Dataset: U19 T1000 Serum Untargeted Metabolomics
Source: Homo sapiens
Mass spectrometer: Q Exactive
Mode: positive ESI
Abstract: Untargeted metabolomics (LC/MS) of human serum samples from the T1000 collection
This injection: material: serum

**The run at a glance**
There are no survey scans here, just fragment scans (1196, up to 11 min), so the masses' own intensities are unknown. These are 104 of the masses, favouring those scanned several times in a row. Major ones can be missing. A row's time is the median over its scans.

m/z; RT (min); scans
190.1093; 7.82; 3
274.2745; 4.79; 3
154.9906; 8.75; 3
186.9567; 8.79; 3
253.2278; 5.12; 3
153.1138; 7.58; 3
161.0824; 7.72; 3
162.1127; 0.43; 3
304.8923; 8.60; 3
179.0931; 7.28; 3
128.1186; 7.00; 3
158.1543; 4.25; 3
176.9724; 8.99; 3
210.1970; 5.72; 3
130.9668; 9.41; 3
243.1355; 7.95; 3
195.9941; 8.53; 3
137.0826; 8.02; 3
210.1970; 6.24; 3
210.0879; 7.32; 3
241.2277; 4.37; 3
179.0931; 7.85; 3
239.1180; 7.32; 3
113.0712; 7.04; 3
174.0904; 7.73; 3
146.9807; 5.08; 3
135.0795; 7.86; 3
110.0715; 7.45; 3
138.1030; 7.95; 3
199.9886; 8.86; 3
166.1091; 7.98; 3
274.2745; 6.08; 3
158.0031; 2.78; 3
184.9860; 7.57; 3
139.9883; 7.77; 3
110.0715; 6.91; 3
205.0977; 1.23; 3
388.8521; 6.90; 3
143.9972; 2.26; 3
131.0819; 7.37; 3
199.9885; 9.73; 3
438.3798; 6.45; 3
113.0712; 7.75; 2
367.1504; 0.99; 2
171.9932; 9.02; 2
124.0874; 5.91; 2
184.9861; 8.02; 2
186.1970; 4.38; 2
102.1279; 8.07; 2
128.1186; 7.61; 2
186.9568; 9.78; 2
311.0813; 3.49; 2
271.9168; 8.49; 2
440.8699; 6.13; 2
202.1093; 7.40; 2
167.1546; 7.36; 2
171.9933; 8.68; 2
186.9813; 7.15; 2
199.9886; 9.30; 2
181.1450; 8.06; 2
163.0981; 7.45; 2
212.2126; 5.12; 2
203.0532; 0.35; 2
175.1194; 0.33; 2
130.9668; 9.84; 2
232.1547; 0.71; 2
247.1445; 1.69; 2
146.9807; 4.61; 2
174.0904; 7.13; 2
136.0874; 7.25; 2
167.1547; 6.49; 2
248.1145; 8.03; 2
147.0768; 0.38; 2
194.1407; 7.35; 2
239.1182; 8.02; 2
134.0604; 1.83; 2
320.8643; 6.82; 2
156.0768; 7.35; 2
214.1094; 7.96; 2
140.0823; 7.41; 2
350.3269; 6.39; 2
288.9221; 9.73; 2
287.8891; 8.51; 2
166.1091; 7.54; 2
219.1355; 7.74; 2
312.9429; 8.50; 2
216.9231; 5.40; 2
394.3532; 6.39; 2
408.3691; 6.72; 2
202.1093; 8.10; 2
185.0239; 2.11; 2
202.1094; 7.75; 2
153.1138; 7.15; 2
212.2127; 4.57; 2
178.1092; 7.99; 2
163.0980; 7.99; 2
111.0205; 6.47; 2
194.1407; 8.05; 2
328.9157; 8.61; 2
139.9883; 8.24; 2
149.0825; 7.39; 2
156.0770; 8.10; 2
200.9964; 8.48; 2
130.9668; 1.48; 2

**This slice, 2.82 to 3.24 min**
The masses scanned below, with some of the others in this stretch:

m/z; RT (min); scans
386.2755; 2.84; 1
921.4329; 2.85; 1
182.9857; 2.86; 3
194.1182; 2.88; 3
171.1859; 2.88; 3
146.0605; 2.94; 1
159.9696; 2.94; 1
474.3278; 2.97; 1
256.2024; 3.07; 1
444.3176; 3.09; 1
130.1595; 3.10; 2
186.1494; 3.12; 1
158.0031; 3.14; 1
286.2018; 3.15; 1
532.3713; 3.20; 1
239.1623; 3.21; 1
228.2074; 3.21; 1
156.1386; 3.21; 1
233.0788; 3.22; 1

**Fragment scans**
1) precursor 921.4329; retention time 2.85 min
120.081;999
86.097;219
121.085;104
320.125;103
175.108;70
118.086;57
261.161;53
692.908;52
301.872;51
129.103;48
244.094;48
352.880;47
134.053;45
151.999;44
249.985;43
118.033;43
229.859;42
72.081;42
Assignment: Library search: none. No confident formula. Low-mass fragments fit 120.081 C8H10N+, 118.086 C5H12NO2+, 86.097 C5H12N+.

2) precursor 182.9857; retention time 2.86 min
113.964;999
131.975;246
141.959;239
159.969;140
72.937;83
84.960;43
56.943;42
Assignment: Likely inorganic or metal-containing ion.

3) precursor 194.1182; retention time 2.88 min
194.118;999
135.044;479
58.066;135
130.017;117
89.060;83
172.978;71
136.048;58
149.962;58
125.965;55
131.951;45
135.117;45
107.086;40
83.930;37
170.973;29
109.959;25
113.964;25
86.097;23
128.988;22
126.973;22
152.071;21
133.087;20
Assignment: Tentative composition C11H16NO2+.
Ranked candidates for C11H16NO2 [M]+: (3-carboxyphenyl)methyl-trimethylazanium, C[N+](C)(C)Cc1cccc(C(=O)O)c1 (40%); (4-carboxyphenyl)methyl-trimethylazanium, C[N+](C)(C)Cc1ccc(C(=O)O)cc1 (5%); other (55%)
Peak assignments: 58.066 C3H8N+; 86.097 C5H12N+; 107.086 C8H11+ (loss of C3H5NO2); 135.044 C8H7O2+ (loss of C3H9N); 135.117 C10H15+ (loss of CHNO2); 152.071 C8H10NO2+ (loss of C3H6); 194.118 precursor

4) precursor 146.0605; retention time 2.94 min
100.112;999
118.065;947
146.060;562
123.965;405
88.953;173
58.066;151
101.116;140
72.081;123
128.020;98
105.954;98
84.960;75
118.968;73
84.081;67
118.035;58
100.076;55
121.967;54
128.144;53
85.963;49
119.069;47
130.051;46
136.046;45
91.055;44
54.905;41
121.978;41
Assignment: The ion is C9H8NO+.

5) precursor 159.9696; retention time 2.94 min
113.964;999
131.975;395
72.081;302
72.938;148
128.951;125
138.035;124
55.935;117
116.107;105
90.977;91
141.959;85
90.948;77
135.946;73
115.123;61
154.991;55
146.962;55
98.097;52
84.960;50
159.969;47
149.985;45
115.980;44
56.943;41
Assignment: Likely inorganic or metal-containing ion.

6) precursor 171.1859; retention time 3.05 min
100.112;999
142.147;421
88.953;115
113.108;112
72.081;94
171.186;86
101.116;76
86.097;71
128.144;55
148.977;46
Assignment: Likely formula C10H22N2 ([M+H]+, ion C10H23N2+).
Ranked candidates for C10H22N2 [M+H]+: N,N,N',N'-tetraethylethene-1,2-diamine, CCN(C=CN(CC)CC)CC (17%); other (83%)
Peak assignments: 72.081 C4H10N+ (loss of C6H13N); 86.097 C5H12N+ (loss of C5H11N); 100.112 C6H14N+ (loss of C4H9N); 113.108 C6H13N2+ (loss of C4H10); 128.144 C8H18N+ (loss of C2H5N); 171.186 precursor

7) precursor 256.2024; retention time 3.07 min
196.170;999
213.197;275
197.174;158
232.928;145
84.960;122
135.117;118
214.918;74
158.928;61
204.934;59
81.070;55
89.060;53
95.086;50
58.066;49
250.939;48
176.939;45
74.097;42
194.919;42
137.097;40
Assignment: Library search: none. Formula candidates: C13H26N3O2+ 0.26. Mass differences fit HNCO to 213.197. Low-mass fragments fit 135.117 C10H15+, 95.086 C7H11+, 89.060 C4H9O2+, 81.070 C6H9+.

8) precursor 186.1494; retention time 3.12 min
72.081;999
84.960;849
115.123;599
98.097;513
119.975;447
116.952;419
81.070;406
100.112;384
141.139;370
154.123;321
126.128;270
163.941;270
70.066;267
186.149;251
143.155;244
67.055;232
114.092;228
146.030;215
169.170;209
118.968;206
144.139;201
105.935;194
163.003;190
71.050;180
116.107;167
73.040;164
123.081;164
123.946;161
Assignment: Likely formula C10H19NO2 ([M+H]+, ion C10H20NO2+).

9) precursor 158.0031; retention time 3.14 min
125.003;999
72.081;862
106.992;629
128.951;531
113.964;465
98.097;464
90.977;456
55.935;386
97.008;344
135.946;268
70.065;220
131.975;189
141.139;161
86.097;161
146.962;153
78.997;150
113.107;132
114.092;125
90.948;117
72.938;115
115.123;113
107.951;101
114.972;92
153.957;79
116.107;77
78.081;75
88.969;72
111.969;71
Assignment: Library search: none. No confident formula.

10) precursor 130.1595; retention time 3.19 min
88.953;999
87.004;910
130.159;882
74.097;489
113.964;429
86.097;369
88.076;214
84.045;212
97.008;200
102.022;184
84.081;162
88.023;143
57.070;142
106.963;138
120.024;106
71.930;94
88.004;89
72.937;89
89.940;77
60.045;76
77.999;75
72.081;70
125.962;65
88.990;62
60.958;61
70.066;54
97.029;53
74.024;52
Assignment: The ion is C8H20N+. This scan alone may not settle the call. Some main peaks are unassigned, so the spectrum may be mixed.

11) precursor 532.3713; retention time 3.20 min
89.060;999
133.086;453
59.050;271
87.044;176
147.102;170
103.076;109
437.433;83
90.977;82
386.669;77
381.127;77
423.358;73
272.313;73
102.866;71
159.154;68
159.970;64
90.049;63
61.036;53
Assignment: Likely formula C24H50O11 ([M+NH4]+, ion C24H54NO11+). Class: Organooxygen compounds.
Ranked candidates for C24H50O11 [M+NH4]+: COCCOCCOCCOCCOCCOCCOCCOCCOCCOCCOC(C)C (17%); other (83%)
Peak assignments: 59.050 C3H7O+; 87.044 C4H7O2+; 89.060 C4H9O2+; 103.076 C5H11O2+; 133.086 C6H13O3+; 147.102 C7H15O3+

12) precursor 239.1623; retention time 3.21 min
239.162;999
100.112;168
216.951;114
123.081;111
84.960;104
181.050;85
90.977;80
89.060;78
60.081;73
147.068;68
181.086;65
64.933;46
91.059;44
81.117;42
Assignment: Tentative composition C12H24NaO3+. Another ion of the same compound would help confirm this.

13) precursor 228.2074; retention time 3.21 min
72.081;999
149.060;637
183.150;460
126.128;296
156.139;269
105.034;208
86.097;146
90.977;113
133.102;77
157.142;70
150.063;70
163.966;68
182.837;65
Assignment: Tentative composition C12H26N3O+. This scan alone may not settle the call.
Peak assignments: 72.081 C4H10N+; 86.097 C5H12N+; 105.034 C7H5O+; 126.128 C8H16N+; 156.139 C9H18NO+ (loss of C3H8N2); 183.150 C10H19N2O+ (loss of C2H7N)

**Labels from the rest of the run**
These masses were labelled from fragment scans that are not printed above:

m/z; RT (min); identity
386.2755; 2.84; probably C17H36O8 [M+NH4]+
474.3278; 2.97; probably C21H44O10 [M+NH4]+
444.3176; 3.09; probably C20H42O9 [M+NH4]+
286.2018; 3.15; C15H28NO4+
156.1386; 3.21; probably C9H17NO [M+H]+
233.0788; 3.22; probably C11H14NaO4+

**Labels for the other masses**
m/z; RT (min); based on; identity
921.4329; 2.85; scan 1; no label
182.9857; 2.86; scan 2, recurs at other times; probably an inorganic or metal-containing ion (perhaps background, or a peak's tail)
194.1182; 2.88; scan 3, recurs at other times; tentatively C11H16NO2+ (perhaps background, or a peak's tail)
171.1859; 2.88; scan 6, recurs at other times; probably C10H22N2 [M+H]+ (perhaps background, or a peak's tail)
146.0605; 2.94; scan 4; probably C9H8NO+
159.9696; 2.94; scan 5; probably an inorganic or metal-containing ion
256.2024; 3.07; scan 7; no label
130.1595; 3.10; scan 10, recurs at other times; probably C8H20N+ (the spectrum may be mixed) (perhaps background, or a peak's tail)
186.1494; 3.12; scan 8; probably C10H19NO2 [M+H]+
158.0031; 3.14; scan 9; no label
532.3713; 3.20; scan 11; probably C24H50O11 [M+NH4]+
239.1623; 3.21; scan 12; tentatively C12H24NaO3+
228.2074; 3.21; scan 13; tentatively C12H26N3O+